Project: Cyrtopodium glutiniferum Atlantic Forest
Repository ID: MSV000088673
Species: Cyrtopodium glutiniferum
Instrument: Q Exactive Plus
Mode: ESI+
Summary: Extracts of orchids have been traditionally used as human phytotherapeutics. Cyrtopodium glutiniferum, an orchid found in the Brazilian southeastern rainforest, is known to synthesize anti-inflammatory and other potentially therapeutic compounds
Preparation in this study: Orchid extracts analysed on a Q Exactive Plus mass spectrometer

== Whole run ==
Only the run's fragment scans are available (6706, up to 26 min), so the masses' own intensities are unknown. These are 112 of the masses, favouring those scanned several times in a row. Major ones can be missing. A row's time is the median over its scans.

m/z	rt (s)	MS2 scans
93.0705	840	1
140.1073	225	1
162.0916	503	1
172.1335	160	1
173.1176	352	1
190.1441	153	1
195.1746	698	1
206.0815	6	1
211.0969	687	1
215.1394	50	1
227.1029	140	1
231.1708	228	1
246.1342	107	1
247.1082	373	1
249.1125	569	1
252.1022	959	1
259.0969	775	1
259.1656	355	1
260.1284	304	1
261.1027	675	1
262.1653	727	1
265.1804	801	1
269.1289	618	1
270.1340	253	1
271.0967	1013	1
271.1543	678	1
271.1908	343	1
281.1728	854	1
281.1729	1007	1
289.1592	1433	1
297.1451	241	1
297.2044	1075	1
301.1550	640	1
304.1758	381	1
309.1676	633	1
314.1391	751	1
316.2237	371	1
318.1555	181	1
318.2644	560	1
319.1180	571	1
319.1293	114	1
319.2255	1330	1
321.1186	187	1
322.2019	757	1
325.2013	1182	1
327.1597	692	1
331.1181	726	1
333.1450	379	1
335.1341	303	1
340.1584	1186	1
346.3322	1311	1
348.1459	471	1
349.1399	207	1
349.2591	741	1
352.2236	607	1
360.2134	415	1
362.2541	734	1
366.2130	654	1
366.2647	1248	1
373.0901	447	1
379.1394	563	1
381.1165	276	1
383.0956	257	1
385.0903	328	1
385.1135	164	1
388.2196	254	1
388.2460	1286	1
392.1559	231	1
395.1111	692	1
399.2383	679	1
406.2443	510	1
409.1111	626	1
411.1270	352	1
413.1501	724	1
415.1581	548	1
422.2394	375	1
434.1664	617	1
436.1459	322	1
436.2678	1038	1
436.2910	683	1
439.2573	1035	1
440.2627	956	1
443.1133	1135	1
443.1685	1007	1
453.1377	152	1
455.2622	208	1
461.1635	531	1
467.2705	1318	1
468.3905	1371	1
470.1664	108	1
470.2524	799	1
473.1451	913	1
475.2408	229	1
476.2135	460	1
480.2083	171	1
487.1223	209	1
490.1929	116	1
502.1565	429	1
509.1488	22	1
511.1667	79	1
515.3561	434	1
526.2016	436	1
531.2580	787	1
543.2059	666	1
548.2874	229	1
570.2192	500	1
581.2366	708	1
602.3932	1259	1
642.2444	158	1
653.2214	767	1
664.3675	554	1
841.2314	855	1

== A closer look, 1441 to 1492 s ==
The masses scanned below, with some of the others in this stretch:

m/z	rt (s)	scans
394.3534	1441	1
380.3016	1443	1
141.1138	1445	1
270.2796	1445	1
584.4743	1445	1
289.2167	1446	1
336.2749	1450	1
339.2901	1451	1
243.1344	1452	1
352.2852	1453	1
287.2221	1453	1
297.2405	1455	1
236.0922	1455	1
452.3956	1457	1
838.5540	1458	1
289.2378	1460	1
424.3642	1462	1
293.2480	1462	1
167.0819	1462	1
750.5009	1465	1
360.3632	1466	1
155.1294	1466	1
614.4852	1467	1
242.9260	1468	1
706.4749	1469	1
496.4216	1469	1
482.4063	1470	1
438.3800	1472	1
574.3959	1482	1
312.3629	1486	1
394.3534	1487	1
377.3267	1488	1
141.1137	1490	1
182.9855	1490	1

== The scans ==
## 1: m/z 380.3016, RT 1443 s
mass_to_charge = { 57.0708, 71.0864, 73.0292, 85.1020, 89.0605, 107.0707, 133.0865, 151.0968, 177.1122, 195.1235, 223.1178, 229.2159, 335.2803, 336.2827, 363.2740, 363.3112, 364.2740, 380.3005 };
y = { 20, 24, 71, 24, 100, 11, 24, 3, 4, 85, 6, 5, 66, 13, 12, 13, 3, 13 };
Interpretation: Ion C19H42NO6+, likely [M+NH4]+ of C19H38O6; structure open. Class: Carboxylic acids and derivatives.
Peaks: 57.0708: C4H9+ | 71.0864: C5H11+ | 73.0292: C3H5O2+ | 85.1020: C6H13+ | 89.0605: C4H9O2+ | 107.0707: C4H11O3+ | 133.0865: C6H13O3+ | 195.1235: C8H19O5+ loss of C11H23NO | 335.2803: C18H39O5+ loss of CH3NO | 380.3005: precursor
Structure candidates for C19H38O6 [M+NH4]+, most likely first: 18% CCCCCCCCCCOCCOCCOCCOCCOC=O (in silico) | 82% none of these

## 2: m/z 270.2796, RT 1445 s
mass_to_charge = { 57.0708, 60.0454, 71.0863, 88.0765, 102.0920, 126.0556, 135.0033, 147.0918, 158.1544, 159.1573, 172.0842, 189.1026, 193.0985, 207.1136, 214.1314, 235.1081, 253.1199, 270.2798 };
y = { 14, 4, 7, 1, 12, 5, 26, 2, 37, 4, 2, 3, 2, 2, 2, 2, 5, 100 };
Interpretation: Ion C17H36NO+, likely [M+H]+ of C17H35NO; structure open.
Peaks: 57.0708: C4H9+ | 60.0454: C2H6NO+ | 71.0863: C5H11+ loss of C12H25NO | 102.0920: C5H12NO+ loss of C12H24 | 158.1544: C9H20NO+ loss of C8H16 | 270.2798: precursor

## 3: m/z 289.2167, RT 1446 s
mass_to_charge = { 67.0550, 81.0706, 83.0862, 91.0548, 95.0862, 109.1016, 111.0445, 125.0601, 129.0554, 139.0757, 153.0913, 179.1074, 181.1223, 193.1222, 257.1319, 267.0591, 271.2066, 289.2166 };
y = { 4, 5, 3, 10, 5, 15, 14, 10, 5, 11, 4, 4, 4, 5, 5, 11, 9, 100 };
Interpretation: Ion formula C19H29O2+; adduct and structure open.
Peaks: 67.0550: C5H7+ | 81.0706: C6H9+ | 83.0862: C6H11+ | 91.0548: C7H7+ loss of C12H22O2 | 95.0862: C7H11+ loss of C12H18O2 | 109.1016: C8H13+ loss of C11H16O2 | 111.0445: C6H7O2+ loss of C13H22 | 125.0601: C7H9O2+ loss of C12H20 | 139.0757: C8H11O2+ loss of C11H18 | 153.0913: C9H13O2+ loss of C10H16 | 179.1074: C11H15O2+ loss of C8H14 | 271.2066: C19H27O+ loss of H2O | 289.2166: precursor
Structure candidates for C19H28O2 [M+H]+, most likely first: 14% CC12CCCC1C1CCC3CC(=O)C=C(O)C3(C)C1CC2 | 86% none of these

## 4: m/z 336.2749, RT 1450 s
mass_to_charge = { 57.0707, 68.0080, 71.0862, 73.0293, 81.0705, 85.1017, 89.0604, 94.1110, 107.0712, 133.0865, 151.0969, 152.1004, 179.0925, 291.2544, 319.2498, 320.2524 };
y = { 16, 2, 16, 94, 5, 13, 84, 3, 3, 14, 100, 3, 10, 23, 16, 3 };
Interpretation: Ion C17H38NO5+, likely [M+NH4]+ of C17H34O5; structure open.
Peaks: 57.0707: C4H9+ | 71.0862: C5H11+ | 73.0293: C3H5O2+ | 81.0705: C6H9+ | 85.1017: C6H13+ | 151.0969: C6H15O4+ loss of C11H23NO | 179.0925: C7H15O5+ loss of C10H23N | 291.2544: C16H35O4+ loss of CH3NO | 319.2498: C17H35O5+ loss of NH3
Structure candidates for C17H34O5 [M+NH4]+, most likely first: 19% CCCCCCCCCCOCCOCCOCCOC=O (in silico) | 81% none of these

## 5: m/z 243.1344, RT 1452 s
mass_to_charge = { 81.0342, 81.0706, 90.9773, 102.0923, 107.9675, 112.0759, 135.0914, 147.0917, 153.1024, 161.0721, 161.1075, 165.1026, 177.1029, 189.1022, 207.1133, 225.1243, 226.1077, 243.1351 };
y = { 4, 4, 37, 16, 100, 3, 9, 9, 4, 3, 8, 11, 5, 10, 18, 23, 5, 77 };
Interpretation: Best ion formula, uncertain: C11H19N2O4+.

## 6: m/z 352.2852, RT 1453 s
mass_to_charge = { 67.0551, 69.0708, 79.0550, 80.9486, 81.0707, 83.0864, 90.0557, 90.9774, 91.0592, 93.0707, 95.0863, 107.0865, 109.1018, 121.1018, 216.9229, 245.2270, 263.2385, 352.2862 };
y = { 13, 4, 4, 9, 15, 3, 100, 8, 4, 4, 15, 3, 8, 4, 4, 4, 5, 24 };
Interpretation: Ion C21H38NO3+, likely [M+H]+ of C21H37NO3; structure open.
Peaks: 67.0551: C5H7+ | 79.0550: C6H7+ | 81.0707: C6H9+ | 90.0557: C3H8NO2+ | 93.0707: C7H9+ | 95.0863: C7H11+ | 109.1018: C8H13+ | 245.2270: C18H29+ loss of C3H9NO3 | 263.2385: C18H31O+ loss of C3H7NO2 | 352.2862: precursor

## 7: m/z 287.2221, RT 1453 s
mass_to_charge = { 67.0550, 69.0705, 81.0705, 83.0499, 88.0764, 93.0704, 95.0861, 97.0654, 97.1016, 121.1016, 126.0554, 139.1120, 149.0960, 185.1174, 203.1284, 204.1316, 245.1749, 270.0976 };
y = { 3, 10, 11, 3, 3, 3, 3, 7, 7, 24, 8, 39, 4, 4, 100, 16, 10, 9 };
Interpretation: Ion C16H31O4+, likely [M+H]+ of C16H30O4; structure open.
Peaks: 69.0705: C5H9+ | 81.0705: C6H9+ | 97.0654: C6H9O+ loss of C10H22O3 | 97.1016: C7H13+ loss of C9H18O4 | 121.1016: C9H13+ | 139.1120: C9H15O+ loss of C7H16O3 | 149.0960: C10H13O+ | 203.1284: C10H19O4+ loss of C6H12

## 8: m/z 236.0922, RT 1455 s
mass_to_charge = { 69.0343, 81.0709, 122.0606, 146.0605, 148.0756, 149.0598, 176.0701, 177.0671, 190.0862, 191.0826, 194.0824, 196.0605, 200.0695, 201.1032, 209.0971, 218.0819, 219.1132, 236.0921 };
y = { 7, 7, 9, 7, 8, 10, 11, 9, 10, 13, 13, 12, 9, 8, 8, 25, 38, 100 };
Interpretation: Ion formula C12H14NO4+; adduct and structure open.

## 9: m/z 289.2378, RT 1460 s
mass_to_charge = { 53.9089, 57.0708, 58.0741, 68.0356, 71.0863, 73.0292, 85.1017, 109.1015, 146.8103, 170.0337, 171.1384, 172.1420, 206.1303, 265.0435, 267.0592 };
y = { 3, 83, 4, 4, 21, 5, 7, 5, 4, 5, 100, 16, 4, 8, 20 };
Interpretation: Ion C16H33O4+, likely [M+H]+ of C16H32O4; structure open. Class: Fatty Acyls.
Peaks: 57.0708: C4H9+ | 71.0863: C5H11+ | 73.0292: C3H5O2+ | 85.1017: C6H13+ | 109.1015: C8H13+ | 171.1384: C10H19O2+ loss of C6H14O2
Structure candidates for C16H32O4 [M+H]+, most likely first: 51% 2-(2-butoxyethoxy)ethyl 2-ethylhexanoate, CCCCOCCOCCOC(=O)C(CC)CCCC | 49% none of these

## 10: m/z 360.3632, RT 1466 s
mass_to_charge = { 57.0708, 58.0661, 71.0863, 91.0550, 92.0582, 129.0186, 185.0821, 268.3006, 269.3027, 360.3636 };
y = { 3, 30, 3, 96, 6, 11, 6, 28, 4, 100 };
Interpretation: Cetalkonium, CCCCCCCCCCCCCCCC[N+](C)(C)Cc1ccccc1 or a close isomer (C25H46N, [M]+).
Peaks: 58.0661: C3H8N+ | 91.0550: C7H7+ | 268.3006: C18H38N+ loss of C7H8 | 360.3636: precursor

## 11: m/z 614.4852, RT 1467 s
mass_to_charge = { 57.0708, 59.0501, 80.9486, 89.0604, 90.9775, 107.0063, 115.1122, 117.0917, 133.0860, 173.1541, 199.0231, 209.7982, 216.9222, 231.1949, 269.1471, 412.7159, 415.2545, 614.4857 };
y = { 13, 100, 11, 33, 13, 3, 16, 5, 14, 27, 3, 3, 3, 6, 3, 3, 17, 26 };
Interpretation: Ion C31H68NO10+, likely [M+NH4]+ of C31H64O10; structure open.
Peaks: 57.0708: C4H9+ | 59.0501: C3H7O+ | 89.0604: C4H9O2+ | 115.1122: C7H15O+ | 117.0917: C6H13O2+ | 133.0860: C6H13O3+ | 173.1541: C10H21O2+ | 614.4857: precursor

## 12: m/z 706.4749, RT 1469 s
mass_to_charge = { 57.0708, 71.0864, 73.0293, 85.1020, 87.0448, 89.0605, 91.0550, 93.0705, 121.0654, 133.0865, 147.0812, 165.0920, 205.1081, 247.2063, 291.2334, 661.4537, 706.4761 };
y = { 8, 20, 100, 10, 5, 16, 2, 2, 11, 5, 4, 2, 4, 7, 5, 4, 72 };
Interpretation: Ion C36H68NO12+, likely [M+NH4]+ of C36H64O12; structure open.
Peaks: 57.0708: C4H9+ | 71.0864: C5H11+ | 73.0293: C3H5O2+ | 85.1020: C6H13+ | 87.0448: C4H7O2+ | 89.0605: C4H9O2+ | 121.0654: C8H9O+ | 133.0865: C6H13O3+ | 147.0812: C10H11O+ | 247.2063: C17H27O+ | 291.2334: C19H31O2+ | 661.4537: C35H65O11+ loss of CH3NO | 706.4761: precursor
Structure candidates for C36H64O12 [M+NH4]+, most likely first: 15% CCCCCCCCCc1ccc(OCCOCCOCCOCCOCCOCCOCCOCCOCCOCCOC=O)cc1 (in silico) | 8% CCCCCCCCCc1ccc(OCCOCCOCCOCCOCCOCCOCCOCCOCCOCC(=O)OC)cc1 | 7% CCCCCCCCCc1ccc(OCCOCCOCCOCCOCCOCCOCCOCCOCCOCCC(=O)O)cc1 | 70% none of these

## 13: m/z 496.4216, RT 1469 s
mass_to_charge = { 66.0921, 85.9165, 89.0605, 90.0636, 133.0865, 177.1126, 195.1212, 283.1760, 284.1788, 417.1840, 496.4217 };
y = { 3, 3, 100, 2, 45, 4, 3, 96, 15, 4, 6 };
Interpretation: Ion C26H58NO7+, likely [M+NH4]+ of C26H54O7; structure open. Class: Organooxygen compounds.
Peaks: 283.1760: C12H27O7+ | 496.4217: precursor

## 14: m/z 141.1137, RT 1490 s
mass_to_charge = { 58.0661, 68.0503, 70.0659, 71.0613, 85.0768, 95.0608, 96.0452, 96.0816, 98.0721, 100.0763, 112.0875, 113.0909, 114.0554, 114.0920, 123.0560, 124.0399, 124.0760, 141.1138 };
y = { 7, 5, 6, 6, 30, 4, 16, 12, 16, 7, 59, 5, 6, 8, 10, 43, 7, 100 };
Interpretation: Ion C6H13N4+, likely [M+H]+ of C6H12N4; structure open.
Peaks: 58.0661: C3H8N+ loss of C3H5N3 | 68.0503: C4H6N+ loss of C2H7N3 | 70.0659: C4H8N+ loss of C2H5N3 | 71.0613: C3H7N2+ loss of C3H6N2 | 85.0768: C4H9N2+ loss of C2H4N2 | 95.0608: C5H7N2+ loss of CH6N2 | 98.0721: C4H8N3+ loss of C2H5N | 112.0875: C5H10N3+ loss of CH3N | 141.1138: precursor
Structure candidates for C6H12N4 [M+H]+, most likely first: 25% Methenamine, C1N2CN3CN1CN(C2)C3 | 8% 1,3,5,7-tetrazatricyclo[5.1.1.13,5]decane, C1N2CN1CN1CN(C1)C2 | 67% none of these

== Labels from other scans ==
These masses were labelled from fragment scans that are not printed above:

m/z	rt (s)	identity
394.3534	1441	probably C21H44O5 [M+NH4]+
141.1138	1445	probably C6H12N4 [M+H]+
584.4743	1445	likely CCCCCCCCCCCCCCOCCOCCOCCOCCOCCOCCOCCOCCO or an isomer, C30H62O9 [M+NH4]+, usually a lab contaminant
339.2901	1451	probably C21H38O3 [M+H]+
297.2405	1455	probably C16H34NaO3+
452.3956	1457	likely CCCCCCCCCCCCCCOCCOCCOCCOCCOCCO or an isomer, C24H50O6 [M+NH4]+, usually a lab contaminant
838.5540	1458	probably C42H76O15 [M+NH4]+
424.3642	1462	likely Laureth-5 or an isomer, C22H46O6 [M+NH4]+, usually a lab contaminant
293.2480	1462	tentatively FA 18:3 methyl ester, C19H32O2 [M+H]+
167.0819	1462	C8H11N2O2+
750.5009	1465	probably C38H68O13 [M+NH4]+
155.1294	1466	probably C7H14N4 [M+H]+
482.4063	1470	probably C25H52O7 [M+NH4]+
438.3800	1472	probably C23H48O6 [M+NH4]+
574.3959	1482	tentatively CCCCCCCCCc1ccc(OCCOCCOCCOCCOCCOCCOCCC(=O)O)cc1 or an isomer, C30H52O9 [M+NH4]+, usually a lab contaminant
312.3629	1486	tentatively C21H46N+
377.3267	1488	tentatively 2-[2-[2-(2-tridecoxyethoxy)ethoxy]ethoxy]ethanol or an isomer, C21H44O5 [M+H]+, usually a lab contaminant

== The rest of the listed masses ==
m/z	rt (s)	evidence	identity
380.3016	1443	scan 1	probably C19H38O6 [M+NH4]+
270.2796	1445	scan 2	probably C17H35NO [M+H]+
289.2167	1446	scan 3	C19H29O2+
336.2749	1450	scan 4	probably C17H34O5 [M+NH4]+
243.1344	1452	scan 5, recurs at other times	tentatively C11H19N2O4+ (perhaps background, or a peak's tail)
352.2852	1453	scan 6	probably C21H37NO3 [M+H]+
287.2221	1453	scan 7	probably C16H30O4 [M+H]+
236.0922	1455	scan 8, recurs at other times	probably C12H14NO4+ (perhaps background, or a peak's tail)
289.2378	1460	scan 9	probably C16H32O4 [M+H]+
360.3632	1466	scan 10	Cetalkonium or an isomer, C25H46N [M]+, usually a lab contaminant
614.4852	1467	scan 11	probably C31H64O10 [M+NH4]+
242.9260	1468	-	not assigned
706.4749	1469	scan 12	probably C36H64O12 [M+NH4]+
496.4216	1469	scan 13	probably C26H54O7 [M+NH4]+
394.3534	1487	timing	probably [M+NH4]+ of the molecule that gives 377.3267 (C21H44O5), usually a lab contaminant
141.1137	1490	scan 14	probably C6H12N4 [M+H]+
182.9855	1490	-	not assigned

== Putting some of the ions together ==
- At 1488 s, 2 masses probably come from one molecule, tentatively 2-[2-[2-(2-tridecoxyethoxy)ethoxy]ethoxy]ethanol or an isomer (C21H44O5), usually a lab contaminant: 377.3267 [M+H]+ and 394.3534 [M+NH4]+.